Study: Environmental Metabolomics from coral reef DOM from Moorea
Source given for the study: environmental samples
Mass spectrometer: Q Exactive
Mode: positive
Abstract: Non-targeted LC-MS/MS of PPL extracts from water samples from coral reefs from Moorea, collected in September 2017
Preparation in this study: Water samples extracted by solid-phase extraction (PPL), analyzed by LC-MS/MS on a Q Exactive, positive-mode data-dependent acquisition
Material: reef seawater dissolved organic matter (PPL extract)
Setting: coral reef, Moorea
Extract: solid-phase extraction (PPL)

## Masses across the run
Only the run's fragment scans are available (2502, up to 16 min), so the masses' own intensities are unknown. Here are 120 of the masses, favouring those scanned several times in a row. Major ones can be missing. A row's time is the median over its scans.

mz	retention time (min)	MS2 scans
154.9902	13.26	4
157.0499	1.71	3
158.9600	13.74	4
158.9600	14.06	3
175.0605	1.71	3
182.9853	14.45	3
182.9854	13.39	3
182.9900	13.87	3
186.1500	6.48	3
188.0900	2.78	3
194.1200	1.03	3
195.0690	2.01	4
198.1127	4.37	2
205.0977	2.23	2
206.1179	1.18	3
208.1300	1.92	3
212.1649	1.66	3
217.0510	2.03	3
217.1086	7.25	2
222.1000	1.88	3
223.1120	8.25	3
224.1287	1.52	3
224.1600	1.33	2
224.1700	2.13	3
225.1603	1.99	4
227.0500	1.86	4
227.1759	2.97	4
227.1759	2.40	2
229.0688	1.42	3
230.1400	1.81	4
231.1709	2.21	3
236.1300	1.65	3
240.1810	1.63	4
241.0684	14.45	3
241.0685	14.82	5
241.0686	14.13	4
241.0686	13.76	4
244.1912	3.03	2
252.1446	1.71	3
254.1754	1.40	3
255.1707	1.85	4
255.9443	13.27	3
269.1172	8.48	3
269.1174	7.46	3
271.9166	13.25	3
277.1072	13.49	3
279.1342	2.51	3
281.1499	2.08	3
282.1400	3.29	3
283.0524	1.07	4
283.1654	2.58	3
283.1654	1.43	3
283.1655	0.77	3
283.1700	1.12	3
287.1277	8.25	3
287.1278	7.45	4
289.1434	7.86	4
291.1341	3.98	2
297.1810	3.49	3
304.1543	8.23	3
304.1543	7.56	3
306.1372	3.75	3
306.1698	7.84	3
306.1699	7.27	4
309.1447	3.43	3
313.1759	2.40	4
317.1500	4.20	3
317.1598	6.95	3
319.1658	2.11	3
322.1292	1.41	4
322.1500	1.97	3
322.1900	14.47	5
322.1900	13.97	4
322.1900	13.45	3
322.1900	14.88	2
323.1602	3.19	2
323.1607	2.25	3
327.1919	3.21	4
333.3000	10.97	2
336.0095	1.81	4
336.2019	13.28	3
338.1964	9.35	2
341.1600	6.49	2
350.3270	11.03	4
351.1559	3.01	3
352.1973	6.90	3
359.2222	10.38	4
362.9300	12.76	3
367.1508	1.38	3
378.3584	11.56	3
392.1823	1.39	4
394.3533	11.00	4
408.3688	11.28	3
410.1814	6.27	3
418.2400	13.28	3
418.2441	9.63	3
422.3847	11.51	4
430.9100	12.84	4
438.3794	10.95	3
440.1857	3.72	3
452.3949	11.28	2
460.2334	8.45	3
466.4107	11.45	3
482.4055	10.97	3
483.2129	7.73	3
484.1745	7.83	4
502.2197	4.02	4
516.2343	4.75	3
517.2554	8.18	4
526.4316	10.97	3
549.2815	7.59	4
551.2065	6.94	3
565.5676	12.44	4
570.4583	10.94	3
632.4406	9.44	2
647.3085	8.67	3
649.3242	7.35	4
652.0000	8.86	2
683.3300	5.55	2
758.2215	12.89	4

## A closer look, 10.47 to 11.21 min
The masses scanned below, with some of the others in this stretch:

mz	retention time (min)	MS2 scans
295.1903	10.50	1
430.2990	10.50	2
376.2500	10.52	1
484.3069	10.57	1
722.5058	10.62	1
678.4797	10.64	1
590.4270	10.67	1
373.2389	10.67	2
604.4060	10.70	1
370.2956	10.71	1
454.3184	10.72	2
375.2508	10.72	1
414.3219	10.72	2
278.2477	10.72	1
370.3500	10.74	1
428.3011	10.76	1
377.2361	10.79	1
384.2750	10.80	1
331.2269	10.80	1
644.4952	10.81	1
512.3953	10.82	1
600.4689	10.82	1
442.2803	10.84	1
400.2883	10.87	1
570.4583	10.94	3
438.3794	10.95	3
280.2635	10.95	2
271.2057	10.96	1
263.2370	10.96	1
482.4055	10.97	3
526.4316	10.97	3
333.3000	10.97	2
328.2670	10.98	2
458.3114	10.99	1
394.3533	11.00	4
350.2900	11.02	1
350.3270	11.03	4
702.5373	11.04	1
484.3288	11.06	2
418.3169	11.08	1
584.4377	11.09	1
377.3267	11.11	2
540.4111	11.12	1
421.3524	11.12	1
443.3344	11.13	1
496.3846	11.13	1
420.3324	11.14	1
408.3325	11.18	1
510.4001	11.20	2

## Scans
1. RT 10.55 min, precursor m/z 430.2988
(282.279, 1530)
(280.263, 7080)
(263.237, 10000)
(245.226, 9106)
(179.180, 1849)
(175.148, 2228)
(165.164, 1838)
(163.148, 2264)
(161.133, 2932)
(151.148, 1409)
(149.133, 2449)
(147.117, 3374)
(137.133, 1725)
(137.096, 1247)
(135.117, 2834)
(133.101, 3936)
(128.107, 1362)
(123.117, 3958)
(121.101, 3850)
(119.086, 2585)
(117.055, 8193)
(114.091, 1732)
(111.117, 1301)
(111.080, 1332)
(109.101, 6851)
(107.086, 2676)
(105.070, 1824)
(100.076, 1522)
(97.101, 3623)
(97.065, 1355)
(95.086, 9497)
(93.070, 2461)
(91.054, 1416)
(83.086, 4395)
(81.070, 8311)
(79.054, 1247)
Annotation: Best formula C23H43NO4S as [M+H]+; not identified further.
Peaks: 79.054 = C6H7+; 81.070 = C6H9+; 83.086 = C6H11+; 91.054 = C7H7+; 93.070 = C7H9+; 95.086 = C7H11+; 97.065 = C6H9O+; 97.101 = C7H13+; 100.076 = C5H10NO+; 105.070 = C8H9+; 107.086 = C8H11+; 109.101 = C8H13+; 111.080 = C7H11O+; 111.117 = C8H15+; 114.091 = C6H12NO+; 117.055 = C5H9O3+; 119.086 = C9H11+; 121.101 = C9H13+; 123.117 = C9H15+; 128.107 = C7H14NO+; 133.101 = C10H13+; 135.117 = C10H15+; 137.096 = C9H13O+; 137.133 = C10H17+; 147.117 = C11H15+; 149.133 = C11H17+; 151.148 = C11H19+; 161.133 = C12H17+; 163.148 = C12H19+; 165.164 = C12H21+; 175.148 = C13H19+; 179.180 = C13H23+; 245.226 = C18H29+; 263.237 = C18H31O+; 280.263 = C18H34NO+; 282.279 = C18H36NO+

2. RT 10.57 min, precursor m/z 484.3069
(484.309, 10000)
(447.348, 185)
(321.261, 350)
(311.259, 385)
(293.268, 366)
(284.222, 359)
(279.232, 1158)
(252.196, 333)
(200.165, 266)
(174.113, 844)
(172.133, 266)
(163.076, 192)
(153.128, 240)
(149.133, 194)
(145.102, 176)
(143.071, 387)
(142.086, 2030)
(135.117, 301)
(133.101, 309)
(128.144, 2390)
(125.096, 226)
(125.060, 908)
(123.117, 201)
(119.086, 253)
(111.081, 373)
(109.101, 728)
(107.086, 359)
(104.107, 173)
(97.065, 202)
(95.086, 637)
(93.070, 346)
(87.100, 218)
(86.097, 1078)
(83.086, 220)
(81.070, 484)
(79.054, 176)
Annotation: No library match. Tentative formulas, best first: C29H42NO5+, score 0.71. Under C29H42NO5+: peaks explained: 311.259 C19H35O3+, 284.222 C16H30NO3+, 279.232 C18H31O2+, 252.196 C15H26NO2+, 200.165 C11H22NO2+, 174.113 C8H16NO3+, 172.133 C9H18NO2+, 163.076 C10H11O2+, 153.128 C10H17O+, 149.133 C11H17+, 145.102 C11H13+, 143.071 C7H11O3+, 142.086 C7H12NO2+, 135.117 C10H15+, 133.101 C10H13+, 128.144 C8H18N+, 125.096 C8H13O+, 125.060 C7H9O2+, 123.117 C9H15+, 119.086 C9H11+, 111.081 C7H11O+, 109.101 C8H13+, 107.086 C8H11+, 104.107 C5H14NO+, 97.065 C6H9O+, 95.086 C7H11+, 93.070 C7H9+, 86.097 C5H12N+, 83.086 C6H11+, 81.070 C6H9+, 79.054 C6H7+.

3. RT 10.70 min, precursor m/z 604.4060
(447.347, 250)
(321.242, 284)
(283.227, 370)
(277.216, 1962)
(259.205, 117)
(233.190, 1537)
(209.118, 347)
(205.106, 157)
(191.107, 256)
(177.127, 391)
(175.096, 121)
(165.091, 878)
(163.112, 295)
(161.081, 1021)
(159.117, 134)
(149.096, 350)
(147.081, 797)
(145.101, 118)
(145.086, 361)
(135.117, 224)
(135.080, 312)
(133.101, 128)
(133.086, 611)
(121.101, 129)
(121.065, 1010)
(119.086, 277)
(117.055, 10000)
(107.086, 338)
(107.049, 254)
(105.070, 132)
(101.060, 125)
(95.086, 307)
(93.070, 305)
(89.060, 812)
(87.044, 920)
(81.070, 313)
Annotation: Ion C31H58NO10+, likely [M+NH4]+ of C31H54O10; structure open. Confidence 0.97.
Candidates for C31H54O10 [M+NH4]+, with the chance of each: COC(=O)COCCOCCOCCOCCOCCOCCOCCOc1ccc(C(C)(C)CC(C)(C)C)cc1 (in silico) 0.17; CCCCCCCCc1ccc(OCCOCCOCCOCCOCCOCCOCCOCC(=O)OC)cc1 0.10; not listed 0.73
Peaks: 87.044 = C4H7O2+; 89.060 = C4H9O2+; 117.055 = C5H9O3+; 121.065 = C8H9O+; 133.086 = C6H13O3+; 147.081 = C10H11O+; 161.081 = C7H13O4+; 165.091 = C10H13O2+; 233.190 = C16H25O+; 277.216 = C18H29O2+

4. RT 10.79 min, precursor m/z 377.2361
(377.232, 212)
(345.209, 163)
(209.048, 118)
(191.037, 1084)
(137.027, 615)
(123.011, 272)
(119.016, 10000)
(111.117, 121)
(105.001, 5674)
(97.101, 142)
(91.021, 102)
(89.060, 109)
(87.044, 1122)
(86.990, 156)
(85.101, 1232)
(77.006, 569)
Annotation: Ion C19H37O5S+, likely [M+H]+ of C19H36O5S; structure open. Confidence 0.92. Class: Carboxylic acids and derivatives.
Peaks: 77.006 = C2H5OS+; 85.101 = C6H13+; 87.044 = C4H7O2+; 105.001 = C3H5O2S+; 119.016 = C4H7O2S+; 137.027 = C4H9O3S+; 191.037 = C7H11O4S+; 377.232 = C19H37O5S+ (precursor)

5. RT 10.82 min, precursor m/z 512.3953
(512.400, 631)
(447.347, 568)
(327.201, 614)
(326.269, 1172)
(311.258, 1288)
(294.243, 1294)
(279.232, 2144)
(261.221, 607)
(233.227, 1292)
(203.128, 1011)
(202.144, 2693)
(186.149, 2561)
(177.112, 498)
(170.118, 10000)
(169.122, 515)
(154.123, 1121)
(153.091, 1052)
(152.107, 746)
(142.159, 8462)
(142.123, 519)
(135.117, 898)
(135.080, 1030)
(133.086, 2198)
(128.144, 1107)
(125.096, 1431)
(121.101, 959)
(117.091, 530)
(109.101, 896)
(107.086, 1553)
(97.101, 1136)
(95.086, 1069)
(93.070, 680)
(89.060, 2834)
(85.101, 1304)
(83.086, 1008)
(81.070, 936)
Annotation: Ion formula C29H54NO6+; adduct and structure open. Confidence 0.97.
Peaks: 81.070 = C6H9+; 83.086 = C6H11+; 85.101 = C6H13+; 93.070 = C7H9+; 95.086 = C7H11+; 97.101 = C7H13+; 107.086 = C8H11+; 109.101 = C8H13+; 117.091 = C6H13O2+; 121.101 = C9H13+; 125.096 = C8H13O+; 128.144 = C8H18N+; 135.080 = C9H11O+; 135.117 = C10H15+; 142.123 = C8H16NO+; 142.159 = C9H20N+; 152.107 = C9H14NO+; 153.091 = C9H13O2+; 154.123 = C9H16NO+; 169.122 = C10H17O2+; 170.118 = C9H16NO2+; 186.149 = C10H20NO2+; 202.144 = C10H20NO3+; 203.128 = C10H19O4+; 233.227 = C17H29+; 261.221 = C18H29O+; 279.232 = C18H31O2+; 294.243 = C18H32NO2+; 311.258 = C19H35O3+; 326.269 = C19H36NO3+; 447.347 = C28H47O4+; 512.400 = C29H54NO6+ (precursor)

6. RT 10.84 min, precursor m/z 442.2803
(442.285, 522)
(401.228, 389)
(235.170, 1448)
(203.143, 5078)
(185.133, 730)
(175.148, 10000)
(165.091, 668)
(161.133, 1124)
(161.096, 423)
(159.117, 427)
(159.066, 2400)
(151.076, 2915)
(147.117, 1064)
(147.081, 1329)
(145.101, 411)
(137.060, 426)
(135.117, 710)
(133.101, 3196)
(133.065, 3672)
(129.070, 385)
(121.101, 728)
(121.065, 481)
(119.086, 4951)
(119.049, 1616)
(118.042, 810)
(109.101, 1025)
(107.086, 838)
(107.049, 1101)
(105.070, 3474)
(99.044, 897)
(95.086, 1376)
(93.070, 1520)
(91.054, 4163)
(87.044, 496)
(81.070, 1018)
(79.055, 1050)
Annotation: Ion formula C23H40NO7+; adduct and structure open. Confidence 0.98.
Peaks: 79.055 = C6H7+; 81.070 = C6H9+; 87.044 = C4H7O2+; 91.054 = C7H7+; 93.070 = C7H9+; 95.086 = C7H11+; 99.044 = C5H7O2+; 105.070 = C8H9+; 107.049 = C7H7O+; 107.086 = C8H11+; 109.101 = C8H13+; 119.049 = C8H7O+; 119.086 = C9H11+; 121.065 = C8H9O+; 121.101 = C9H13+; 133.065 = C9H9O+; 133.101 = C10H13+; 135.117 = C10H15+; 137.060 = C8H9O2+; 145.101 = C11H13+; 147.081 = C10H11O+; 147.117 = C11H15+; 151.076 = C9H11O2+; 159.066 = C7H11O4+; 159.117 = C12H15+; 161.096 = C11H13O+; 161.133 = C12H17+; 165.091 = C10H13O2+; 175.148 = C13H19+; 185.133 = C14H17+; 203.143 = C14H19O+; 235.170 = C15H23O2+; 442.285 = C23H40NO7+ (precursor)

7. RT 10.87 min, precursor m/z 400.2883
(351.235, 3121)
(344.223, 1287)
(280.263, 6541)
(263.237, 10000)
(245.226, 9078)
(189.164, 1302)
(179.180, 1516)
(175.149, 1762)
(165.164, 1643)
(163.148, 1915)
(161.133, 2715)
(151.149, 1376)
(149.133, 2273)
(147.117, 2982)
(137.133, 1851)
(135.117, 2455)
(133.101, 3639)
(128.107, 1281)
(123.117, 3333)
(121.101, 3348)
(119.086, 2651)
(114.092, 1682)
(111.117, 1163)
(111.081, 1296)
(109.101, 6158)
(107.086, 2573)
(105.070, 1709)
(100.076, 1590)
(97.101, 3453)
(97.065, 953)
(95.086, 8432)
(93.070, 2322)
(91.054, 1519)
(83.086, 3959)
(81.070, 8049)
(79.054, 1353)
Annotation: C22H42NO3S+ fits the precursor's mass; [M+H]+ of C22H41NO3S. Structure not assigned.
Peaks: 79.054 = C6H7+; 81.070 = C6H9+; 83.086 = C6H11+; 91.054 = C7H7+; 93.070 = C7H9+; 95.086 = C7H11+; 97.065 = C6H9O+; 97.101 = C7H13+; 100.076 = C5H10NO+; 105.070 = C8H9+; 107.086 = C8H11+; 109.101 = C8H13+; 111.081 = C7H11O+; 111.117 = C8H15+; 114.092 = C6H12NO+; 119.086 = C9H11+; 121.101 = C9H13+; 123.117 = C9H15+; 128.107 = C7H14NO+; 133.101 = C10H13+; 135.117 = C10H15+; 137.133 = C10H17+; 147.117 = C11H15+; 149.133 = C11H17+; 151.149 = C11H19+; 161.133 = C12H17+; 163.148 = C12H19+; 165.164 = C12H21+; 175.149 = C13H19+; 179.180 = C13H23+; 189.164 = C14H21+; 245.226 = C18H29+; 263.237 = C18H31O+; 280.263 = C18H34NO+; 351.235 = C21H35O2S+

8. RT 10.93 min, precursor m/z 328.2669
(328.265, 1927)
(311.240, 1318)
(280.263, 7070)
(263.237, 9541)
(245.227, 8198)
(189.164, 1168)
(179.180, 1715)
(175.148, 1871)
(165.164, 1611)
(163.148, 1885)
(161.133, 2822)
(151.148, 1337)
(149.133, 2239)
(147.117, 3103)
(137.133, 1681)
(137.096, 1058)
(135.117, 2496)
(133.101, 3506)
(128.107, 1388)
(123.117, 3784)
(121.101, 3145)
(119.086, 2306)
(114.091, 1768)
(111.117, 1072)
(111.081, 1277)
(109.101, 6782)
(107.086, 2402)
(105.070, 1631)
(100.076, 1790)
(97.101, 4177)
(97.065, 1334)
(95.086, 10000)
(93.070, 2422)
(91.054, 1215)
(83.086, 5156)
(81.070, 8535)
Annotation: Ion formula probably C19H38NOS+. This ion alone may not settle the call. Confidence 0.66.
Peaks: 81.070 = C6H9+; 83.086 = C6H11+; 91.054 = C7H7+; 93.070 = C7H9+; 95.086 = C7H11+; 97.065 = C6H9O+; 97.101 = C7H13+; 100.076 = C5H10NO+; 105.070 = C8H9+; 107.086 = C8H11+; 109.101 = C8H13+; 111.081 = C7H11O+; 111.117 = C8H15+; 114.091 = C6H12NO+; 119.086 = C9H11+; 121.101 = C9H13+; 123.117 = C9H15+; 128.107 = C7H14NO+; 133.101 = C10H13+; 135.117 = C10H15+; 137.096 = C9H13O+; 137.133 = C10H17+; 147.117 = C11H15+; 149.133 = C11H17+; 151.148 = C11H19+; 161.133 = C12H17+; 163.148 = C12H19+; 165.164 = C12H21+; 175.148 = C13H19+; 179.180 = C13H23+; 245.227 = C18H29+; 263.237 = C18H31O+; 280.263 = C18H34NO+ (CH4S lost); 311.240 = C19H35OS+ (NH3 lost); 328.265 = C19H38NOS+ (precursor)

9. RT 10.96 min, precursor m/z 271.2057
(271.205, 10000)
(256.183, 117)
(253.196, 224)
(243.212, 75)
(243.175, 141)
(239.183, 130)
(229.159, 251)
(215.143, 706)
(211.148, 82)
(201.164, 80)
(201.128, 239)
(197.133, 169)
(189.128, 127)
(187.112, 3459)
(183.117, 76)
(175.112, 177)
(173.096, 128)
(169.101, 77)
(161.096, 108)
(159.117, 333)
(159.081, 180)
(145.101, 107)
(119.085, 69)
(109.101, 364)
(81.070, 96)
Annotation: Ion formula C19H27O+; adduct and structure open. Confidence 1.00.
Peaks: 109.101 = C8H13+; 159.081 = C11H11O+; 159.117 = C12H15+; 175.112 = C12H15O+ (C7H12 lost); 187.112 = C13H15O+ (C6H12 lost); 197.133 = C15H17+ (C4H10O lost); 201.128 = C14H17O+ (C5H10 lost); 215.143 = C15H19O+ (C4H8 lost); 229.159 = C16H21O+ (C3H6 lost); 243.175 = C17H23O+ (C2H4 lost); 253.196 = C19H25+ (H2O lost); 271.205 = C19H27O+ (precursor)

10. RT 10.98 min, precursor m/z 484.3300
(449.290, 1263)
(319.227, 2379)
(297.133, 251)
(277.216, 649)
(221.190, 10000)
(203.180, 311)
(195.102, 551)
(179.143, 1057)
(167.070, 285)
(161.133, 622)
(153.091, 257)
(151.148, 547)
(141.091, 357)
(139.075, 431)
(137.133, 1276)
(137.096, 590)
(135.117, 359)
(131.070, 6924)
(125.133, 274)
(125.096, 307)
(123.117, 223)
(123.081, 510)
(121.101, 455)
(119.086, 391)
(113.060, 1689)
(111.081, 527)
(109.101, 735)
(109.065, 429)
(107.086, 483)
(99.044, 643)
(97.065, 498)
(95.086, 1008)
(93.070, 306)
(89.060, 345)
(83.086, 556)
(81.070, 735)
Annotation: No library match. No formula scored well. Small ions: 161.133 C12H17+, 151.148 C11H19+, 137.133 C10H17+, 137.096 C9H13O+, 131.070 C6H11O3+, 123.081 C8H11O+, 113.060 C6H9O2+, 111.081 C7H11O+, 109.101 C8H13+, 99.044 C5H7O2+, 95.086 C7H11+, 83.086 C6H11+, 81.070 C6H9+.

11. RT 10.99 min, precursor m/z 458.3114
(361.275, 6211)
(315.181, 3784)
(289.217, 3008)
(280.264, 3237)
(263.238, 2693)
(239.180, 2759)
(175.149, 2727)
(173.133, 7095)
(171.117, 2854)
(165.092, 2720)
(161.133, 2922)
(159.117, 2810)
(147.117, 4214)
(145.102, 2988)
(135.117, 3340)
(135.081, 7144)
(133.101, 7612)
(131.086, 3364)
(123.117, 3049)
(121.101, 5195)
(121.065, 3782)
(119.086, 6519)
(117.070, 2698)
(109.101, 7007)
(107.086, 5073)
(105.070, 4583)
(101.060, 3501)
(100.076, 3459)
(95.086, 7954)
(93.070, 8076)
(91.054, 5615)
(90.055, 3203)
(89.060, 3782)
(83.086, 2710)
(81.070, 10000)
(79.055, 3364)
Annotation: Ion formula C24H44NO7+; adduct and structure open. Confidence 0.92.
Peaks: 79.055 = C6H7+; 81.070 = C6H9+; 83.086 = C6H11+; 90.055 = C3H8NO2+; 91.054 = C7H7+; 93.070 = C7H9+; 95.086 = C7H11+; 100.076 = C5H10NO+; 101.060 = C5H9O2+; 105.070 = C8H9+; 107.086 = C8H11+; 109.101 = C8H13+; 117.070 = C9H9+; 119.086 = C9H11+; 121.065 = C8H9O+; 121.101 = C9H13+; 123.117 = C9H15+; 131.086 = C10H11+; 133.101 = C10H13+; 135.081 = C9H11O+; 135.117 = C10H15+; 145.102 = C11H13+; 147.117 = C11H15+; 159.117 = C12H15+; 161.133 = C12H17+; 165.092 = C10H13O2+; 171.117 = C13H15+; 173.133 = C13H17+; 175.149 = C13H19+; 239.180 = C18H23+; 263.238 = C18H31O+; 280.264 = C18H34NO+; 315.181 = C16H27O6+; 361.275 = C23H37O3+

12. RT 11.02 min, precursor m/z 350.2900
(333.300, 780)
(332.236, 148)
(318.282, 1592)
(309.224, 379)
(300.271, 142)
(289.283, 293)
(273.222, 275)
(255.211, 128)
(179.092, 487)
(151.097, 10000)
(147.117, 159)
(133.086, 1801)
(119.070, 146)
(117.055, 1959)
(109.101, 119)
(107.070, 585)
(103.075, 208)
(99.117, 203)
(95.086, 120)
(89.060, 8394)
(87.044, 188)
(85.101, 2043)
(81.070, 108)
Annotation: Ion C18H40NO5+, likely [M+NH4]+ of C18H36O5; structure open. Confidence 0.95. Class: Carboxylic acids and derivatives.
Candidates for C18H36O5 [M+NH4]+, with the chance of each: CCCCCCCCCCCOCCOCCOCC(=O)OC (in silico) 0.08; CCCCCCCCCCCOCCOCCOCCOC=O (in silico) 0.04; not listed 0.88
Peaks: 85.101 = C6H13+; 107.070 = C4H11O3+; 117.055 = C5H9O3+; 151.097 = C6H15O4+; 179.092 = C7H15O5+

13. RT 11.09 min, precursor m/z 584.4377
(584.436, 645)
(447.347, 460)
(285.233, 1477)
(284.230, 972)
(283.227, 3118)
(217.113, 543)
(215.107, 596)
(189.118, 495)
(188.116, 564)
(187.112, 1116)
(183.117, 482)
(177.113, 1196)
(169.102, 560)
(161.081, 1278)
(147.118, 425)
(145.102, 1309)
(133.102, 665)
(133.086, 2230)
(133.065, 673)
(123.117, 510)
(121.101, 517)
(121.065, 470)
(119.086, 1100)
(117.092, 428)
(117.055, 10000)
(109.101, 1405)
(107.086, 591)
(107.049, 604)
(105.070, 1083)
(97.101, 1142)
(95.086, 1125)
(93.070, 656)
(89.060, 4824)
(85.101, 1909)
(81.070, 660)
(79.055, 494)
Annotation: Ion formula probably C29H62NO10+. Confidence 0.82. Class: Carboxylic acids and derivatives.
Candidates for C29H58O10 [M+NH4]+, with the chance of each: CCCCCCCCCCCCCOCCOCCOCCOCCOCCOCCOCCOCC(=O)O 0.09; CCCCCCCCCCCCOCCOCCOCCOCCOCCOCCOCCOCCC(=O)O 0.05; CCCCCCCCCCCCOCCOCCOCCOCCOCCOCCOCCOC(=O)C(C)O 0.03; not listed 0.83
Peaks: 79.055 = C6H7+; 81.070 = C6H9+; 85.101 = C6H13+; 89.060 = C4H9O2+; 93.070 = C7H9+; 95.086 = C7H11+; 97.101 = C7H13+; 105.070 = C8H9+; 107.049 = C7H7O+; 107.086 = C8H11+; 109.101 = C8H13+; 117.055 = C5H9O3+; 117.092 = C6H13O2+; 119.086 = C9H11+; 121.065 = C8H9O+; 121.101 = C9H13+; 123.117 = C9H15+; 133.065 = C9H9O+; 133.086 = C6H13O3+; 133.102 = C10H13+; 145.102 = C11H13+; 147.118 = C11H15+; 161.081 = C7H13O4+; 169.102 = C13H13+; 177.113 = C8H17O4+; 183.117 = C14H15+; 187.112 = C13H15O+; 215.107 = C14H15O2+; 283.227 = C17H31O3+; 584.436 = C29H62NO10+ (precursor)

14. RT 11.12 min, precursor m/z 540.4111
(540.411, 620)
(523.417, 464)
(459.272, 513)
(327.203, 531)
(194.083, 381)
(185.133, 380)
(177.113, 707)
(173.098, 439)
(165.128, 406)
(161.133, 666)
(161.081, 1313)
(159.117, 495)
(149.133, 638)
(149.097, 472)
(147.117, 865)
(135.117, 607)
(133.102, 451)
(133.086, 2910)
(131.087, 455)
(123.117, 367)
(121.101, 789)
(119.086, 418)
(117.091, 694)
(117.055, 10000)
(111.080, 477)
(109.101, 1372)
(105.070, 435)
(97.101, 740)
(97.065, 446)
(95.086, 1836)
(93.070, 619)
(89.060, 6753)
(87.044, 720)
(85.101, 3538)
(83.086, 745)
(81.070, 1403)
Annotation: [M+NH4]+ of C27H54O9; a weak lead is CCCCCCCCCCCCOCCOCCOCCOCCOCCOCCOCC(=O)OC or something close to it. Confidence 0.52. Class: Carboxylic acids and derivatives.
Peaks: 81.070 = C6H9+; 83.086 = C6H11+; 85.101 = C6H13+; 87.044 = C4H7O2+; 89.060 = C4H9O2+; 93.070 = C7H9+; 95.086 = C7H11+; 97.065 = C6H9O+; 97.101 = C7H13+; 105.070 = C8H9+; 109.101 = C8H13+; 111.080 = C7H11O+; 117.055 = C5H9O3+; 117.091 = C6H13O2+; 119.086 = C9H11+; 121.101 = C9H13+; 133.086 = C6H13O3+; 133.102 = C10H13+; 135.117 = C10H15+; 147.117 = C11H15+; 149.097 = C10H13O+; 149.133 = C11H17+; 159.117 = C12H15+; 161.081 = C7H13O4+; 161.133 = C12H17+; 165.128 = C11H17O+; 177.113 = C8H17O4+; 540.411 = C27H58NO9+ (precursor)

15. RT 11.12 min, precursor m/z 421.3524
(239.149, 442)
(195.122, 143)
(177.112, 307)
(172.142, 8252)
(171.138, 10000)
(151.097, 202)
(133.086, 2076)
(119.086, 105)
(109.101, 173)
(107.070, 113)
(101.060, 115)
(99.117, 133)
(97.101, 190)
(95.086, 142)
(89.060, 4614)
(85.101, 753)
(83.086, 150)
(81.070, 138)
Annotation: Ion C23H49O6+, likely [M+H]+ of C23H48O6; structure open. Confidence 0.75.
Candidates for C23H48O6 [M+H]+, with the chance of each: 2-[2-[2-[2-(2-tridecoxyethoxy)ethoxy]ethoxy]ethoxy]ethanol, CCCCCCCCCCCCCOCCOCCOCCOCCOCCO 0.26; not listed 0.74
Peaks: 85.101 = C6H13+; 171.138 = C10H19O2+; 239.149 = C10H23O6+

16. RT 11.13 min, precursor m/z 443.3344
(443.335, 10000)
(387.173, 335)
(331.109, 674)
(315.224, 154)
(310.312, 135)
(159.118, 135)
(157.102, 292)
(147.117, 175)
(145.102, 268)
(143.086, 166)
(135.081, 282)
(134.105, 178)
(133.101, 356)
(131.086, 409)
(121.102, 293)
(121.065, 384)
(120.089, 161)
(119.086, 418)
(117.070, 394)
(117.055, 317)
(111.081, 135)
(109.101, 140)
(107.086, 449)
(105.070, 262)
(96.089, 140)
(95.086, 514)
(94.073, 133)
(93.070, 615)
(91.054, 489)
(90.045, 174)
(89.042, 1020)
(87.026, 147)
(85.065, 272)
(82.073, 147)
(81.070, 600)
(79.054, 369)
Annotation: Elutes with scan 15, and the two masses fit one molecule, C23H48O6, as [M+H]+ there and [M+Na]+ here. The ion is then C23H48NaO6+.
Peaks: 79.054 = C6H7+; 81.070 = C6H9+; 85.065 = C5H9O+; 91.054 = C7H7+; 93.070 = C7H9+; 95.086 = C7H11+; 105.070 = C8H9+; 107.086 = C8H11+; 109.101 = C8H13+; 111.081 = C7H11O+; 117.055 = C5H9O3+; 117.070 = C9H9+; 119.086 = C9H11+; 121.065 = C8H9O+; 121.102 = C9H13+; 131.086 = C10H11+; 133.101 = C10H13+; 135.081 = C9H11O+; 143.086 = C11H11+; 145.102 = C11H13+; 147.117 = C11H15+; 157.102 = C12H13+; 443.335 = C23H48NaO6+ (precursor)

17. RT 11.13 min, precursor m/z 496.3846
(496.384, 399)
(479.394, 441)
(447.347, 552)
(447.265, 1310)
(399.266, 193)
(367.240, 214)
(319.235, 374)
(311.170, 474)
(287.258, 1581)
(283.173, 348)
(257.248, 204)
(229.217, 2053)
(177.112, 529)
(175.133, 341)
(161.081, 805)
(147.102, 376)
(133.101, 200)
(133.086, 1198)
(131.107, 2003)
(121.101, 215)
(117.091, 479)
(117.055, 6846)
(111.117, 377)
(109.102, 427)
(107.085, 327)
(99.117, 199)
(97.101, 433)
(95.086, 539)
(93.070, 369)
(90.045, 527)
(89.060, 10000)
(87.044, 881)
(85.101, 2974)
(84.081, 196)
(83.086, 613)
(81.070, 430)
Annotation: Ion C25H54NO8+, likely [M+NH4]+ of C25H50O8; structure open. Confidence 0.93.
Peaks: 81.070 = C6H9+; 83.086 = C6H11+; 85.101 = C6H13+; 87.044 = C4H7O2+; 89.060 = C4H9O2+; 95.086 = C7H11+; 97.101 = C7H13+; 109.102 = C8H13+; 117.055 = C5H9O3+; 117.091 = C6H13O2+; 131.107 = C7H15O2+; 133.086 = C6H13O3+; 161.081 = C7H13O4+; 177.112 = C8H17O4+; 229.217 = C14H29O2+; 287.258 = C17H35O3+; 311.170 = C13H27O8+; 496.384 = C25H54NO8+ (precursor)

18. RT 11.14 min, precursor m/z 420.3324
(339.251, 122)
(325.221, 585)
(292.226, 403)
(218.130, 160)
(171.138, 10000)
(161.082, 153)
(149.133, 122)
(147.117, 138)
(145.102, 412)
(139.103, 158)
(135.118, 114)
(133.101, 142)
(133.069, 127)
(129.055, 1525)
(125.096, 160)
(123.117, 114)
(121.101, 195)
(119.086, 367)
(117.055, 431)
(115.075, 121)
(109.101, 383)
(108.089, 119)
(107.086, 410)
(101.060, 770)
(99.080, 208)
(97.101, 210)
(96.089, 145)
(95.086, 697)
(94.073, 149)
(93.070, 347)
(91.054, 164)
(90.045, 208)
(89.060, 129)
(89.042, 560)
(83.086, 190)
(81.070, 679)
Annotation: Ion C22H46NO6+, likely [M+NH4]+ of C22H42O6; structure open. Confidence 0.91.
Peaks: 81.070 = C6H9+; 95.086 = C7H11+; 101.060 = C5H9O2+; 107.086 = C8H11+; 117.055 = C5H9O3+; 129.055 = C6H9O3+; 145.102 = C11H13+; 171.138 = C10H19O2+

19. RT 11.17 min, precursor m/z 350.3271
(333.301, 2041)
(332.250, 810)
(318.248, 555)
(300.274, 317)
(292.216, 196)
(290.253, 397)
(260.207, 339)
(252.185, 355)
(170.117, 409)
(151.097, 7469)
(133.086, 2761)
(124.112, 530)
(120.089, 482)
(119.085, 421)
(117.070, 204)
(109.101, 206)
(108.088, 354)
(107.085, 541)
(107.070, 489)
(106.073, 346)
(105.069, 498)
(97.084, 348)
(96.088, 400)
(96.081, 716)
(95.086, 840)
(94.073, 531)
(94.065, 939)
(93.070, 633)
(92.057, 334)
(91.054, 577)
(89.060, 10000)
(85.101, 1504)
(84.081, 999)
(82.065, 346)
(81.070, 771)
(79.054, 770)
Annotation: [M+NH4]+ of C19H40O4; a weak lead is 2-[2-(2-tridecoxyethoxy)ethoxy]ethanol, CCCCCCCCCCCCCOCCOCCOCCO or something close to it. Confidence 0.54. Class: Organooxygen compounds.
Peaks: 79.054 = C6H7+; 81.070 = C6H9+; 85.101 = C6H13+; 91.054 = C7H7+; 93.070 = C7H9+; 95.086 = C7H11+; 105.069 = C8H9+; 107.070 = C4H11O3+; 107.085 = C8H11+; 119.085 = C9H11+; 151.097 = C6H15O4+; 333.301 = C19H41O4+ (NH3 lost)

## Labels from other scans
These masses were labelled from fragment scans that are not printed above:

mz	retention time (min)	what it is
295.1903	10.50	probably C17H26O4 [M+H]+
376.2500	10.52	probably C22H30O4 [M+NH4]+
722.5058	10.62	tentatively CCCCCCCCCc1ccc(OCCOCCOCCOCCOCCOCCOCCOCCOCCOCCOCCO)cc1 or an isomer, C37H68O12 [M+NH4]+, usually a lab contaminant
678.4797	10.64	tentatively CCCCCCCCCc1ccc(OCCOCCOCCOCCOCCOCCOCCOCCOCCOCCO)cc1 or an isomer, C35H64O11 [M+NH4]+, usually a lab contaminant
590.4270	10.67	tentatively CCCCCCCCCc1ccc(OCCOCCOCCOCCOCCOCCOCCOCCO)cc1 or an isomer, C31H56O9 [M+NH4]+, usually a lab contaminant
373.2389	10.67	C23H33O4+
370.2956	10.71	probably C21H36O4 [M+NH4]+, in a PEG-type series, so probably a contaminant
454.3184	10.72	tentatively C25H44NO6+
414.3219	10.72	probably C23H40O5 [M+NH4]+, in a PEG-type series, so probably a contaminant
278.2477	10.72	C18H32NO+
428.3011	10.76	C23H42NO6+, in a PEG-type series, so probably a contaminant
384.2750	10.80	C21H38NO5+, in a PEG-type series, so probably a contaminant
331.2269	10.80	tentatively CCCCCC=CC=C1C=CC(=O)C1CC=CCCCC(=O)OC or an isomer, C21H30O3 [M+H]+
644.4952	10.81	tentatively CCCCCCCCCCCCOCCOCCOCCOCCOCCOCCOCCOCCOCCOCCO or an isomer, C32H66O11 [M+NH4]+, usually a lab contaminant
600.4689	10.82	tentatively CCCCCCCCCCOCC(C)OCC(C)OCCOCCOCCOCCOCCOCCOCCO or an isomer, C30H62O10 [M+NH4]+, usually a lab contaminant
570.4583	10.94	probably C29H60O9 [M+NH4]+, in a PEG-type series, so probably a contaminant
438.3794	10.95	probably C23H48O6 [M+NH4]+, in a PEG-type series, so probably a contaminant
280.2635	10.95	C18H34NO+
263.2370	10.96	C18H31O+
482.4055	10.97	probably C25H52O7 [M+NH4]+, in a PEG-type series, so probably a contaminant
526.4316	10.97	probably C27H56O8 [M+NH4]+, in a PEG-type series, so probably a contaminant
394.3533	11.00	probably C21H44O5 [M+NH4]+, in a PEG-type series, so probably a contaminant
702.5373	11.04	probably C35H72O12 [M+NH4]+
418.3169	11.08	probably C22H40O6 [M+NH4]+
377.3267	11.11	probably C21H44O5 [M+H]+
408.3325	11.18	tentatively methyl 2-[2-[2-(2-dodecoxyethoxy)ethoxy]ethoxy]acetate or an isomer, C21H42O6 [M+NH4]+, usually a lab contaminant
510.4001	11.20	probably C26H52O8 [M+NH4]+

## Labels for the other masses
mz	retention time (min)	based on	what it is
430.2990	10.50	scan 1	probably C23H43NO4S [M+H]+
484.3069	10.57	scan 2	no label
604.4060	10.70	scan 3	probably C31H54O10 [M+NH4]+, in a PEG-type series, so probably a contaminant
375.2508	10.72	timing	probably [M+Na]+ of the molecule that gives 370.2956 (C21H36O4), in a PEG-type series, so probably a contaminant
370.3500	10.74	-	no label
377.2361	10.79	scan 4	probably C19H36O5S [M+H]+
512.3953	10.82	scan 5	C29H54NO6+
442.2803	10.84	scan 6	C23H40NO7+
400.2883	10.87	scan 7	probably C22H41NO3S [M+H]+
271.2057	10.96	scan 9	C19H27O+
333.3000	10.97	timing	probably [M+H]+ of the molecule that gives 350.3270 (tentatively 2-[2-(2-tridecoxyethoxy)ethoxy]ethanol or an isomer), usually a lab contaminant
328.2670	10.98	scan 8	tentatively C19H38NOS+
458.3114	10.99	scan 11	C24H44NO7+
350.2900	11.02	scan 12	probably C18H36O5 [M+NH4]+
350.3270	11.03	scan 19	tentatively 2-[2-(2-tridecoxyethoxy)ethoxy]ethanol or an isomer, C19H40O4 [M+NH4]+, usually a lab contaminant
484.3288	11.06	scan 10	no label
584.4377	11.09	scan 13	tentatively C29H62NO10+
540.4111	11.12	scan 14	tentatively CCCCCCCCCCCCOCCOCCOCCOCCOCCOCCOCC(=O)OC or an isomer, C27H54O9 [M+NH4]+, usually a lab contaminant
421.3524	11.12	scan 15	probably C23H48O6 [M+H]+
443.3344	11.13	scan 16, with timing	probably [M+Na]+ of the molecule that gives 421.3524 (C23H48O6)
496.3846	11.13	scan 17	probably C25H50O8 [M+NH4]+
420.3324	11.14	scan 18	probably C22H42O6 [M+NH4]+

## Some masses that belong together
- At 10.71 min, 2 masses probably come from one molecule, C21H36O4, in a PEG-type series, so probably a contaminant: 370.2956 [M+NH4]+ and 375.2508 [M+Na]+.
- At 11.03 min, 2 masses probably come from one molecule, tentatively 2-[2-(2-tridecoxyethoxy)ethoxy]ethanol or an isomer (C19H40O4), usually a lab contaminant: 350.3270 [M+NH4]+ and 333.3000 [M+H]+.
- At 11.12 min, 2 masses probably come from one molecule, C23H48O6: 421.3524 [M+H]+ and 443.3344 [M+Na]+.